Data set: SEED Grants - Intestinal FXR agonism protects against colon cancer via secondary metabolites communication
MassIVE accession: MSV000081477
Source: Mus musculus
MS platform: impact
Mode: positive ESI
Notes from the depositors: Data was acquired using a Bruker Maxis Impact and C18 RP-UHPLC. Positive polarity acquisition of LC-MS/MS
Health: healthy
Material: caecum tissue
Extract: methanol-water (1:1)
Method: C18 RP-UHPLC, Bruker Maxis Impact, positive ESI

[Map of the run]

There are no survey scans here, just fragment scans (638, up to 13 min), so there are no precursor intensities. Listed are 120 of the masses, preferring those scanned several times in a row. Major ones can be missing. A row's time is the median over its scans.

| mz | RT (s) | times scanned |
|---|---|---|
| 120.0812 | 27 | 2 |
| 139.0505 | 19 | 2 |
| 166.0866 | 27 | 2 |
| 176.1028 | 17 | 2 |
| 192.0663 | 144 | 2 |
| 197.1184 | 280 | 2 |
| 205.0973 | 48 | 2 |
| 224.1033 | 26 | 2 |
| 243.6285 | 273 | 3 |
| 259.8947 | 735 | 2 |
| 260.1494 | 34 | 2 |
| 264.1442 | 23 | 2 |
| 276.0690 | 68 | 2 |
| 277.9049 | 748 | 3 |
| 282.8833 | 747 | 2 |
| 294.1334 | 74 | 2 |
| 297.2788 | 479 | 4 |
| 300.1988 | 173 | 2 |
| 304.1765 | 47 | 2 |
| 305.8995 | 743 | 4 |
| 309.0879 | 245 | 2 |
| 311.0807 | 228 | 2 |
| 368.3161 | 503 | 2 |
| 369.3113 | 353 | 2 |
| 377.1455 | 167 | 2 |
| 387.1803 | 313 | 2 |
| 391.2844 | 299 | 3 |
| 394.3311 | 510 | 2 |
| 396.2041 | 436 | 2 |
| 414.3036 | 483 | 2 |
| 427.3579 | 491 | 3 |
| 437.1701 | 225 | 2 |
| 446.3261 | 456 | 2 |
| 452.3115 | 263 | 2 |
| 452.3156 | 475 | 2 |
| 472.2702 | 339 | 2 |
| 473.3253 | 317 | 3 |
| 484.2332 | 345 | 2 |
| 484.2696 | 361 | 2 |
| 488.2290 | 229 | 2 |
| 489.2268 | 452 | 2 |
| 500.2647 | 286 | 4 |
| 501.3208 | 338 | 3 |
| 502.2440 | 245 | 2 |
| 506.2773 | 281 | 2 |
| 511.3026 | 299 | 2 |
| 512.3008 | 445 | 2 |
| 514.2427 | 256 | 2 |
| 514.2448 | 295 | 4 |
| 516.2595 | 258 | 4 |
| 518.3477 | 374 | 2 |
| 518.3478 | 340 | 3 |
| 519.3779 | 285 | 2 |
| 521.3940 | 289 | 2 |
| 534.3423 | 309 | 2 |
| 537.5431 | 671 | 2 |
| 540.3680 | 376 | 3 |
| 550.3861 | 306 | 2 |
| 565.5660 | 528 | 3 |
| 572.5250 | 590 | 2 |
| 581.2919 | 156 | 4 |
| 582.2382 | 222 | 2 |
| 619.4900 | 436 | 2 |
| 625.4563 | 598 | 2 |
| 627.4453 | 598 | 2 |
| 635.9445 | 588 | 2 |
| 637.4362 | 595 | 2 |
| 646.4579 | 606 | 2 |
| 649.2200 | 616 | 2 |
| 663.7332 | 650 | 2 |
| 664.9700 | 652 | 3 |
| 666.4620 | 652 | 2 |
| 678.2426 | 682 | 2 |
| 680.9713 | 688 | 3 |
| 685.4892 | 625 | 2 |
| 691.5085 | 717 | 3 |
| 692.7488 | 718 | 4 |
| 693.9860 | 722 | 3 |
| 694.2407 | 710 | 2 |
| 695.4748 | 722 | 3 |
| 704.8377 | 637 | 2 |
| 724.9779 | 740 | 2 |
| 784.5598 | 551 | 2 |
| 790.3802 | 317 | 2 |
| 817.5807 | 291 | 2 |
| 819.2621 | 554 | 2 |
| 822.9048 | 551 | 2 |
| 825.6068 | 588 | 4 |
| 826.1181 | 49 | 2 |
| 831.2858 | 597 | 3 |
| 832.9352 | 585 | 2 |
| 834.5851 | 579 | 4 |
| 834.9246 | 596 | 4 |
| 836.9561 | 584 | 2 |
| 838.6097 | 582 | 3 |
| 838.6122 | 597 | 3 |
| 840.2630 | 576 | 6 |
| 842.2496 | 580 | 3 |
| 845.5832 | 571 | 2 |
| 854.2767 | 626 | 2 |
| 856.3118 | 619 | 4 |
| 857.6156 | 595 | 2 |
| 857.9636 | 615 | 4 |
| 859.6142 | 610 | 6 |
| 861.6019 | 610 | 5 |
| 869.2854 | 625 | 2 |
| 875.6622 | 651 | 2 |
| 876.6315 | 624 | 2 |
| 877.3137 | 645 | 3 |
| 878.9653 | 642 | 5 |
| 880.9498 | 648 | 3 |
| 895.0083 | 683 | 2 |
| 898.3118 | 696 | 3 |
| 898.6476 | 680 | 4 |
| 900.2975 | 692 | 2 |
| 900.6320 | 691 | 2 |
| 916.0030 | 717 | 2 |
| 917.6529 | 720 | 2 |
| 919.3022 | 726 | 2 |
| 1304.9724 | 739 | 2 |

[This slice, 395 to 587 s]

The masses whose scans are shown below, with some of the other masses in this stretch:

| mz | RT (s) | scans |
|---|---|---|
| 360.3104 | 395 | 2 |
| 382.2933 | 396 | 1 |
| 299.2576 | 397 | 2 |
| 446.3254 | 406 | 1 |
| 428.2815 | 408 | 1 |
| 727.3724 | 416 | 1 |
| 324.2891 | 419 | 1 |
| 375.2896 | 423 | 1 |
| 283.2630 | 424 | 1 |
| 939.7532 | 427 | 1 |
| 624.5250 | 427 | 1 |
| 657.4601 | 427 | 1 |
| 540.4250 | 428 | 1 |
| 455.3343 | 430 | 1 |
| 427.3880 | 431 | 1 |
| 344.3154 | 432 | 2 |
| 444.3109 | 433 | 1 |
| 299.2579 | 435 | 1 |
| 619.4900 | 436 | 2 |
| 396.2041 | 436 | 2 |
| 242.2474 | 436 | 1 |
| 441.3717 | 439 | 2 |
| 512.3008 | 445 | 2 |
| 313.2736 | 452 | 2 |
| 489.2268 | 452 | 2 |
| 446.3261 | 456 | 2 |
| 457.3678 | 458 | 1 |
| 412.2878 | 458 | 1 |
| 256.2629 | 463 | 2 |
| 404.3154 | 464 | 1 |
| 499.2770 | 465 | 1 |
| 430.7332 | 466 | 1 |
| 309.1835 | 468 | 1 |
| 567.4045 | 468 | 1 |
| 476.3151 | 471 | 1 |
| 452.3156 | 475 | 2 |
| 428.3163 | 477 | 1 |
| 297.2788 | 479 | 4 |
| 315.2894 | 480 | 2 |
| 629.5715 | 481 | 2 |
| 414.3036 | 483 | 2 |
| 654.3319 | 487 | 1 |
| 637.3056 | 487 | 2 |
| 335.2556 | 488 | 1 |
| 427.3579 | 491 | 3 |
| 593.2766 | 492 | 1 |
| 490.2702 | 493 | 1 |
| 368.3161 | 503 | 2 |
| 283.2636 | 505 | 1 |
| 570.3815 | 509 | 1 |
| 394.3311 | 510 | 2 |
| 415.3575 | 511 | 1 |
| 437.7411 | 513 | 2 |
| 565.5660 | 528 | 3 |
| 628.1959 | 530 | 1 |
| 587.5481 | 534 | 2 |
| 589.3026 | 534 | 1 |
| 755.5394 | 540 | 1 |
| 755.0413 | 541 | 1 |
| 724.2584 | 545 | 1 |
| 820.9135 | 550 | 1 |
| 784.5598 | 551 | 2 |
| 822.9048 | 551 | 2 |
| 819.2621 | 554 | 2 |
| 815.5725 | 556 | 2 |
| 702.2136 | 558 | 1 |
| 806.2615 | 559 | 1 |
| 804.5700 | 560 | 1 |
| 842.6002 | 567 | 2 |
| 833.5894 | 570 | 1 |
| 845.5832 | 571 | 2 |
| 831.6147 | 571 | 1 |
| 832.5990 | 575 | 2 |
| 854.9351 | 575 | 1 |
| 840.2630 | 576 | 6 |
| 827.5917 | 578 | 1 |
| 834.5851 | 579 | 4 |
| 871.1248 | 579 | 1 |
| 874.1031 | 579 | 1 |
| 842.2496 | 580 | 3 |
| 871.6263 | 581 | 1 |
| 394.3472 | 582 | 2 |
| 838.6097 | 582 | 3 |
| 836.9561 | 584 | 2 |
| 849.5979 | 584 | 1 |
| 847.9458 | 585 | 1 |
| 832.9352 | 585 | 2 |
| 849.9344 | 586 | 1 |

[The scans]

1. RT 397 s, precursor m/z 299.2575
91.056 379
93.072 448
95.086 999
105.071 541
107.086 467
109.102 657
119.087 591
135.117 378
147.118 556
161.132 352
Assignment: Composition C18H35O3+; not identified further.
Peaks:
161.132: C12H17+
135.117: C10H15+
109.102: C8H13+ loss of C10H22O3
107.086: C8H11+
105.071: C8H9+
95.086: C7H11+

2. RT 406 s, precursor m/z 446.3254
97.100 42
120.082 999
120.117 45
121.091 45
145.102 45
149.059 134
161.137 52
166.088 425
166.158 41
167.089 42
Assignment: Composition C27H44NO4+; not identified further. Likely class: Carboxylic acids and derivatives.
Peaks:
149.059: C9H9O2+
145.102: C11H13+
120.082: C8H10N+
97.100: C7H13+

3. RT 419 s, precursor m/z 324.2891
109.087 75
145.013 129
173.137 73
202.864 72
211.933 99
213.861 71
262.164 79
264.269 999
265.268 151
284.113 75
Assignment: Composition C20H38NO2+; not identified further.
Peaks:
264.269: C18H34N+ loss of C2H4O2

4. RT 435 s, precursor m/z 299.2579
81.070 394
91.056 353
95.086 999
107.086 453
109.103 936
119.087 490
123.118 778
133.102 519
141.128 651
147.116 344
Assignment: [M+H]+ of C18H34O3; best candidate, uncertain: 10-Oxooctadecanoic acid, CCCCCCCCC(=O)CCCCCCCCC(=O)O. Likely class: Fatty Acyls.
Peaks:
147.116: C11H15+
141.128: C9H17O+ loss of C9H18O2
133.102: C10H13+
123.118: C9H15+ loss of C9H20O3
119.087: C9H11+
107.086: C8H11+
95.086: C7H11+
81.070: C6H9+
Possible structures for C18H34O3 [M+H]+ (probability):
10-Oxooctadecanoic acid, CCCCCCCCC(=O)CCCCCCCCC(=O)O 0.61
none of these 0.39

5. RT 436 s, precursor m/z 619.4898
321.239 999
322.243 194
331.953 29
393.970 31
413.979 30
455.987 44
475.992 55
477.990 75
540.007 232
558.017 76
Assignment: Comes out with scan 4, and together they fit one molecule, C18H34O3, as [M+H]+ there and [2M+Na]+ here. That would make the ion C36H68NaO6+.
Peaks:
321.239: C18H34NaO3+

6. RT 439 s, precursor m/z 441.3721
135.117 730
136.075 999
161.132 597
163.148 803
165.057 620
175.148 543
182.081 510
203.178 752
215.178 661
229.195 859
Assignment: Composition C30H49O2+; not identified further. Likely class: Prenol lipids. A better scan would help confirm this.
Peaks:
229.195: C17H25+
175.148: C13H19+
163.148: C12H19+
161.132: C12H17+
135.117: C10H15+

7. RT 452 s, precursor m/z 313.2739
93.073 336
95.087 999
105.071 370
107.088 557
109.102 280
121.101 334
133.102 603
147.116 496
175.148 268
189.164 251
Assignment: Tentative composition C19H37O3+.

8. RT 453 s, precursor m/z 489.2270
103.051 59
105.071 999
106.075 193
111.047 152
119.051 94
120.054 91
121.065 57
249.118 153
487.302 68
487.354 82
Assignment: Tentative composition C30H33O6+. This ion alone may not settle the call.

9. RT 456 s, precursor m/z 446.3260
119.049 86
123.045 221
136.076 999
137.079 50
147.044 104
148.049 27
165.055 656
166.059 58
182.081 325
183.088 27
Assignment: Composition C27H44NO4+; not identified further. Likely class: Carboxylic acids and derivatives.
Peaks:
182.081: C9H12NO3+
165.055: C9H9O3+
147.044: C9H7O2+
136.076: C8H10NO+
123.045: C7H7O2+
119.049: C8H7O+

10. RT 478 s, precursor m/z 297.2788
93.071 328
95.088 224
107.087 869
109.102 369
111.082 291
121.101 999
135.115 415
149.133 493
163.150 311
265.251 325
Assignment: Composition C19H37O2+; not identified further. A better scan would help confirm this.

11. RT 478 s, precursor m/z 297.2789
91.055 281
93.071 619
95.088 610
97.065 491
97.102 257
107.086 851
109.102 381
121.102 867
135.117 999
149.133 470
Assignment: Likely formula C19H36O2 ([M+H]+, ion C19H37O2+). Likely class: Fatty Acyls.
Peaks:
149.133: C11H17+
135.117: C10H15+
121.102: C9H13+
109.102: C8H13+ loss of C11H24O2
107.086: C8H11+
97.102: C7H13+
97.065: C6H9O+
93.071: C7H9+

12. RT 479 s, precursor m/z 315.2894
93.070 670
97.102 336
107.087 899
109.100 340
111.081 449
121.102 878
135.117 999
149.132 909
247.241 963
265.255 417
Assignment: Likely formula C19H38O3 ([M+H]+, ion C19H39O3+). Likely class: Fatty Acyls.
Peaks:
149.132: C11H17+
135.117: C10H15+
121.102: C9H13+
111.081: C7H11O+
93.070: C7H9+

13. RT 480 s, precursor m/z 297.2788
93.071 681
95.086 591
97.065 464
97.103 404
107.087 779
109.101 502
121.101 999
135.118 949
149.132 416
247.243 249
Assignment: Appears at about the same time as scan 12, and together they fit one molecule, C19H38O3, as [M+H]+ there and [M+H-H2O]+ here. The ion is then C19H37O2+.
Peaks:
247.243: C18H31+
149.132: C11H17+
135.118: C10H15+
121.101: C9H13+
109.101: C8H13+ loss of C11H24O2
97.065: C6H9O+
95.086: C7H11+

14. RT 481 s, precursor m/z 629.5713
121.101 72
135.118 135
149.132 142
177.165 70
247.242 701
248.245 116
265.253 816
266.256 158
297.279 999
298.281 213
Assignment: Comes out with scan 12, and the two masses fit one molecule, C19H38O3, as [M+H]+ there and [2M+H]+ here. The ion is then C38H77O6+.
Peaks:
297.279: C19H37O2+
265.253: C18H33O+
247.242: C18H31+
149.132: C11H17+
135.118: C10H15+
121.101: C9H13+

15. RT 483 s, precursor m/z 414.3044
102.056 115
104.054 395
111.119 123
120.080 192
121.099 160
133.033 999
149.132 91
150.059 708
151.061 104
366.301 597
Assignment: Probably FA 18:1 amide of methionine, C23H43NO3S, as [M+H]+. A better scan would help confirm this.
Peaks:
366.301: C22H40NO3+ loss of CH4S
150.059: C5H12NO2S+
149.132: C11H17+
133.033: C5H9O2S+
120.080: C8H10N+
104.054: C4H10NS+
102.056: C4H8NO2+

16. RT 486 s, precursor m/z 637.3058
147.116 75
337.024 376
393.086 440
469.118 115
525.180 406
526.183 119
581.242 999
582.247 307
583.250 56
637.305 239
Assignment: Tentative composition C33H51O8P2+.
Peaks:
637.305: C33H51O8P2+ (precursor)
581.242: C29H43O8P2+ loss of C4H8
525.180: C25H35O8P2+ loss of C8H16
469.118: C21H27O8P2+ loss of C12H24
393.086: C15H23O8P2+
337.024: C11H15O8P2+
147.116: C11H15+
Possible structures for C33H50O8P2 [M+H]+ (probability):
CC(C)(C)c1ccc(OP2(=O)OCC3(CO2)COP(=O)(Oc2ccc(C(C)(C)C)cc2C(C)(C)C)OC3)c(C(C)(C)C)c1 0.47
none of these 0.53

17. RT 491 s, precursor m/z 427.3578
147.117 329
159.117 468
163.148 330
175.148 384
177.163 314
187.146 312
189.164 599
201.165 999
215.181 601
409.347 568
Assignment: Composition C29H47O2+; not identified further.
Peaks:
409.347: C29H45O+ loss of H2O
201.165: C15H21+
189.164: C14H21+
177.163: C13H21+
175.148: C13H19+
163.148: C12H19+
159.117: C12H15+
147.117: C11H15+

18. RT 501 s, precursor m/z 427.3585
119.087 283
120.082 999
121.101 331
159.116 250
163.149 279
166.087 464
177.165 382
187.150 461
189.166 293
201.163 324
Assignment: Fragments with one fitting formula: 121.101 C9H13+.

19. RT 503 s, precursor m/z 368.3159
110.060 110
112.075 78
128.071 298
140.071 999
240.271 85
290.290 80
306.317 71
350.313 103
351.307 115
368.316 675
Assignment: Tentative composition C22H42NO3+. A better scan would help confirm this.
Peaks:
368.316: C22H42NO3+ (precursor)
306.317: C21H40N+ loss of CH2O3
140.071: C7H10NO2+
128.071: C6H10NO2+
112.075: C6H10NO+
110.060: C6H8NO+

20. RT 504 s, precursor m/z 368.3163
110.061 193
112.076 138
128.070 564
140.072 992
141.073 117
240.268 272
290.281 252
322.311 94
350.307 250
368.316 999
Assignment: Composition C22H42NO3+; not identified further.
Peaks:
368.316: C22H42NO3+ (precursor)
350.307: C22H40NO2+ loss of H2O
322.311: C21H40NO+ loss of CH2O2
240.268: C16H34N+ loss of C6H8O3
140.072: C7H10NO2+
112.076: C6H10NO+
110.061: C6H8NO+

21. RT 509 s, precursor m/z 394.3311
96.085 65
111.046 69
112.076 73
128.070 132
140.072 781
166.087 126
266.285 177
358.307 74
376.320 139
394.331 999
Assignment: Composition C24H44NO3+; not identified further.
Peaks:
394.331: C24H44NO3+ (precursor)
376.320: C24H42NO2+ loss of H2O
266.285: C18H36N+ loss of C6H8O3
166.087: C9H12NO2+
140.072: C7H10NO2+
128.070: C6H10NO2+
112.076: C6H10NO+

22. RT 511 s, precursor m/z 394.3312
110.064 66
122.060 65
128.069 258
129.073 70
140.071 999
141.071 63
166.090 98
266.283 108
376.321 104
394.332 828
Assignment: Composition C24H44NO3+; not identified further. A better scan would help confirm this.
Peaks:
394.332: C24H44NO3+ (precursor)
376.321: C24H42NO2+ loss of H2O
141.071: C11H9+
140.071: C7H10NO2+
122.060: C7H8NO+

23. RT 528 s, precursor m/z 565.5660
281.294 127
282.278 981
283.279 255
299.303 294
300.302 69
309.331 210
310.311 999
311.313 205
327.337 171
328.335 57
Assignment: Composition C36H73N2O2+; not identified further. A better scan would help confirm this.

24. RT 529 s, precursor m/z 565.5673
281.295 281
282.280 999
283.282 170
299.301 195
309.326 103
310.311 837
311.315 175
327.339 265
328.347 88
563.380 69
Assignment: [M+H]+ of C36H72N2O2; probably N-[2-(hexadecanoylamino)ethyl]octadecanamide, CCCCCCCCCCCCCCCCCC(=O)NCCNC(=O)CCCCCCCCCCCCCCC or a near isomer. Likely class: Fatty Acyls. A better scan would help confirm this.
Peaks:
327.339: C20H43N2O+
310.311: C20H40NO+
309.326: C20H41N2+
282.280: C18H36NO+
281.295: C18H37N2+

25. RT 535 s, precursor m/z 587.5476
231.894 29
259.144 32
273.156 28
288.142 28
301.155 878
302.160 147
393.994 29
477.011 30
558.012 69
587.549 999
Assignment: Tentative composition C36H72N2NaO2+. This ion alone may not settle the call.

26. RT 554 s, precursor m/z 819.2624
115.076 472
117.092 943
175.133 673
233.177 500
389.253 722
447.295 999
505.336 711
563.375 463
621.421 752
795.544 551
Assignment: Fragments with one fitting formula: 117.092 C6H13O2+, 115.076 C6H11O2+.

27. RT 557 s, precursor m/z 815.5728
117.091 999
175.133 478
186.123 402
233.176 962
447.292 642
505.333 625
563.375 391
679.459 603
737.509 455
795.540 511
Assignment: Fragments with one fitting formula: 117.091 C6H13O2+.

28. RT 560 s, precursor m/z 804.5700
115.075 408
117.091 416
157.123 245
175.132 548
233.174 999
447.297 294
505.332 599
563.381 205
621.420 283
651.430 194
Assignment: Fragments with one fitting formula: 157.123 C9H17O2+, 117.091 C6H13O2+, 115.075 C6H11O2+.

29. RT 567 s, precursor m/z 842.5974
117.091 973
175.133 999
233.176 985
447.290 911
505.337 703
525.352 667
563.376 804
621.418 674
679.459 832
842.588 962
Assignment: Unassigned.

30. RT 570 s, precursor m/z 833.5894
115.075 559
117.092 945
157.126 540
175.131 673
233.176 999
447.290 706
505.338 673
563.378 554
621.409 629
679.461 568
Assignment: Tentative composition C48H83NO8P+. What was isolated is the M+1 isotope of that ion.

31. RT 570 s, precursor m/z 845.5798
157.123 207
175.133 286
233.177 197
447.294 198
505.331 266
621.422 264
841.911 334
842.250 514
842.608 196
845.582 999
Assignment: Fragments with one fitting formula: 157.123 C9H17O2+.

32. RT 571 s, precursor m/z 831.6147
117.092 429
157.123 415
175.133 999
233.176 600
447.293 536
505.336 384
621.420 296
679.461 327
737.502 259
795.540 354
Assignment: Not annotated.

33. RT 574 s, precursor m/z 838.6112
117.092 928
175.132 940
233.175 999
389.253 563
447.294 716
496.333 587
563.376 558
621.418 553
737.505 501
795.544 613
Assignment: Fragments with one fitting formula: 117.092 C6H13O2+.

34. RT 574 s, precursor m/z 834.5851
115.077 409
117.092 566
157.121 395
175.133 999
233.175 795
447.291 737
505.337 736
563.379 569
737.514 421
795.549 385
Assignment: Fragments with one fitting formula: 117.092 C6H13O2+.

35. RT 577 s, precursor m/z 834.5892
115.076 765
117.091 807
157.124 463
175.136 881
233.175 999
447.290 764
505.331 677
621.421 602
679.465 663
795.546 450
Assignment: Fragments with one fitting formula: 117.091 C6H13O2+, 115.076 C6H11O2+.

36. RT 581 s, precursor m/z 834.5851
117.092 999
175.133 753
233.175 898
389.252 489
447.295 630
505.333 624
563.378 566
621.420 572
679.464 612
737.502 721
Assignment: Fragments with one fitting formula: 117.092 C6H13O2+.

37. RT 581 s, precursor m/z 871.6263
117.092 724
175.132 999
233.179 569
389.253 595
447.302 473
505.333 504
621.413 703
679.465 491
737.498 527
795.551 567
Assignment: Fragments with one fitting formula: 117.092 C6H13O2+.

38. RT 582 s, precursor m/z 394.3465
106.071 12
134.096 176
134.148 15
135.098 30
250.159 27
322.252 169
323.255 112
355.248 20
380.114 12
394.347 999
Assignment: [M+H]+ of C28H43N; probably DODPA, CC(C)(C)CC(C)(C)c1ccc(Nc2ccc(C(C)(C)CC(C)(C)C)cc2)cc1 or a near isomer. Likely class: Benzene and substituted derivatives. A better scan would help confirm this.
Peaks:
394.347: C28H44N+ (precursor)
322.252: C23H32N+ loss of C5H12
134.096: C9H12N+
Possible structures for C28H43N [M+H]+ (probability):
DODPA, CC(C)(C)CC(C)(C)c1ccc(Nc2ccc(C(C)(C)CC(C)(C)C)cc2)cc1 0.43
CCCCCC(C)(C)c1ccc(Nc2ccc(C(C)(C)CCCCC)cc2)cc1 0.09
CCCC(C)C(C)(C)c1ccc(Nc2ccc(C(C)(C)C(C)CCC)cc2)cc1 0.03
none of these 0.45

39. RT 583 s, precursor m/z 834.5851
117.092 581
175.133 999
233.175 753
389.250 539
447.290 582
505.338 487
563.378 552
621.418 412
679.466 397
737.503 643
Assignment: Fragments with one fitting formula: 117.092 C6H13O2+.

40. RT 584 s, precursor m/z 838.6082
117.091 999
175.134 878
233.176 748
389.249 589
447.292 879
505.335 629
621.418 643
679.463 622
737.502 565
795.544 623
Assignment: Fragments with one fitting formula: 117.091 C6H13O2+.

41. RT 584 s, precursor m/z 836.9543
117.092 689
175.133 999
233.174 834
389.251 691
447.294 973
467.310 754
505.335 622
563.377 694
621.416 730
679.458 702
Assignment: Fragments with one fitting formula: 117.092 C6H13O2+.

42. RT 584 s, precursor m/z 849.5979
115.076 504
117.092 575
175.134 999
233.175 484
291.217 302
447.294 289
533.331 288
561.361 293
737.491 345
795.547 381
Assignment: Fragments with one fitting formula: 117.092 C6H13O2+, 115.076 C6H11O2+.

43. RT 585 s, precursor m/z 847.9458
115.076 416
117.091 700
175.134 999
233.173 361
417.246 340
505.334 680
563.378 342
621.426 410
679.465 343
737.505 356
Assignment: Fragments with one fitting formula: 115.076 C6H11O2+.

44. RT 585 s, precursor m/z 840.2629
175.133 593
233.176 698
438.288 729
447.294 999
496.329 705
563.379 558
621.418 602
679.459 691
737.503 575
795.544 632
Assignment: Unknown.

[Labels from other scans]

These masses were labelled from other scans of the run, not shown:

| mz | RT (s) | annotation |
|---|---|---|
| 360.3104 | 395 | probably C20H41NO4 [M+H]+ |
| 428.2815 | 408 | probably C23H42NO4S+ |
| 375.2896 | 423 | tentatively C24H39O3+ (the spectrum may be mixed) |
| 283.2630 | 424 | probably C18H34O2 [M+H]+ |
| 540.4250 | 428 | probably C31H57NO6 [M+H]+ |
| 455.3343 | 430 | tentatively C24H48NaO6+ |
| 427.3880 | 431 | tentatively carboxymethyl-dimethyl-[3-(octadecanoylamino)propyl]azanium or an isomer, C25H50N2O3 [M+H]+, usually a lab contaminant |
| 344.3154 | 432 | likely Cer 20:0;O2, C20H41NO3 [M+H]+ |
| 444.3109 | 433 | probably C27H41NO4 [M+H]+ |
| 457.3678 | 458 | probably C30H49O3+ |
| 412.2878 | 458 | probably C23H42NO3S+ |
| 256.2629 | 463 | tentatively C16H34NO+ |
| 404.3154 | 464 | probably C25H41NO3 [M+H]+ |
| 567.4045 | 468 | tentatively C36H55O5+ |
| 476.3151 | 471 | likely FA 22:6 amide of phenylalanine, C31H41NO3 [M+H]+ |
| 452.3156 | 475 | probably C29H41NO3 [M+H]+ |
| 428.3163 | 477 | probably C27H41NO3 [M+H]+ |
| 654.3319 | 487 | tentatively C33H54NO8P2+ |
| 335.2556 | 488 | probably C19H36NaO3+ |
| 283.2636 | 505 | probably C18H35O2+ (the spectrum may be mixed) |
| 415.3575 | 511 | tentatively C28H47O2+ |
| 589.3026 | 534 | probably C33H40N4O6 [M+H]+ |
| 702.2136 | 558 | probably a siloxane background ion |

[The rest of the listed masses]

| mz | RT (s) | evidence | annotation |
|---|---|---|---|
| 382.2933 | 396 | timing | probably [M+Na]+ of the molecule that gives 360.3104 (C20H41NO4) |
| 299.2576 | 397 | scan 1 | C18H35O3+ |
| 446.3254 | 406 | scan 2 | C27H44NO4+ |
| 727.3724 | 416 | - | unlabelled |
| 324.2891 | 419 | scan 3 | C20H38NO2+ |
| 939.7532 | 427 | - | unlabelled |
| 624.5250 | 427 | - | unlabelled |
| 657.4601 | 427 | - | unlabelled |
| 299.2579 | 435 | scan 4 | tentatively 10-Oxooctadecanoic acid, C18H34O3 [M+H]+ |
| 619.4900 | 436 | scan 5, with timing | probably [2M+Na]+ of the molecule that gives 299.2579 (tentatively 10-Oxooctadecanoic acid) |
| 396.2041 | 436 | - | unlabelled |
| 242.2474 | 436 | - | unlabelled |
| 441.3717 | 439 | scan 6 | probably C30H49O2+ |
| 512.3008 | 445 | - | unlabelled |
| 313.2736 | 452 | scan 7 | tentatively C19H37O3+ |
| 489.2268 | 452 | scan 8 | tentatively C30H33O6+ |
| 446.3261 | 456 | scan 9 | C27H44NO4+ |
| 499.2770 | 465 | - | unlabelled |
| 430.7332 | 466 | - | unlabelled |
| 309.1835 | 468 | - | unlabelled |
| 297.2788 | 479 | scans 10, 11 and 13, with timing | probably [M+H-H2O]+ of the molecule that gives 315.2894 (C19H38O3) |
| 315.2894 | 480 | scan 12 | probably C19H38O3 [M+H]+ |
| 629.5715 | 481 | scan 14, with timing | probably [2M+H]+ of the molecule that gives 315.2894 (C19H38O3) |
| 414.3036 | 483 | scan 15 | likely FA 18:1 amide of methionine, C23H43NO3S [M+H]+ |
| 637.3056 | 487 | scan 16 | tentatively C33H51O8P2+ |
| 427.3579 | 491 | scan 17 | C29H47O2+ |
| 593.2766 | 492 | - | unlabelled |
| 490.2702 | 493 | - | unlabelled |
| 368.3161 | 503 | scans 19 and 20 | tentatively C22H42NO3+ |
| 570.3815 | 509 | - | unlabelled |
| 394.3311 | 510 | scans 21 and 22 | C24H44NO3+ |
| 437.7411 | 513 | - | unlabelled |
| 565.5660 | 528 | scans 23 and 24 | likely N-[2-(hexadecanoylamino)ethyl]octadecanamide or an isomer, C36H72N2O2 [M+H]+, usually a lab contaminant |
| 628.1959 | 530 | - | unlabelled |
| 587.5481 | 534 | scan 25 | tentatively C36H72N2NaO2+ |
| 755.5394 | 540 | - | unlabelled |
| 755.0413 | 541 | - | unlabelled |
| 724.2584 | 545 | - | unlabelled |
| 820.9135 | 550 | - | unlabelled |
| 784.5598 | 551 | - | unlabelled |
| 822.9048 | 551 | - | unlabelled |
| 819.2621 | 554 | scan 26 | unlabelled |
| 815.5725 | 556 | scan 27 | unlabelled |
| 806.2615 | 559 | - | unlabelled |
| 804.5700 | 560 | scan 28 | unlabelled |
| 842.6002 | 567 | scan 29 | unlabelled |
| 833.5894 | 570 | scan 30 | perhaps an isotope peak of C48H83NO8P+ |
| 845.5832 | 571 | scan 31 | unlabelled |
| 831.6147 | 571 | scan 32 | unlabelled |
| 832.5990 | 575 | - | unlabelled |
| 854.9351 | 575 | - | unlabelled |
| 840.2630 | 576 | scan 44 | unlabelled |
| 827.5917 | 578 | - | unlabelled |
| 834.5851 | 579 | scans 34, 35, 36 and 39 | unlabelled |
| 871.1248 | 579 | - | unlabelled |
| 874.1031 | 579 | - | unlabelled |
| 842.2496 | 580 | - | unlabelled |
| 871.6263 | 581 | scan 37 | unlabelled |
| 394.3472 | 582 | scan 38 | likely DODPA or an isomer, C28H43N [M+H]+, usually a lab contaminant |
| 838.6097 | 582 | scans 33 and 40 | unlabelled |
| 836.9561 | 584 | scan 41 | unlabelled |
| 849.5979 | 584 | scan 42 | unlabelled |
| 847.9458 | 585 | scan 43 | unlabelled |
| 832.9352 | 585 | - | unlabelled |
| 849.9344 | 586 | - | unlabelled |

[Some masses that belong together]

- At 395 s, 2 masses probably come from one molecule, C20H41NO4: 360.3104 [M+H]+ and 382.2933 [M+Na]+.
- At 435 s, 2 masses probably come from one molecule, tentatively 10-Oxooctadecanoic acid (C18H34O3): 299.2579 [M+H]+ and 619.4900 [2M+Na]+.
- At 480 s, 3 masses probably come from one molecule, C19H38O3: 315.2894 [M+H]+, 297.2788 [M+H-H2O]+ and 629.5715 [2M+H]+.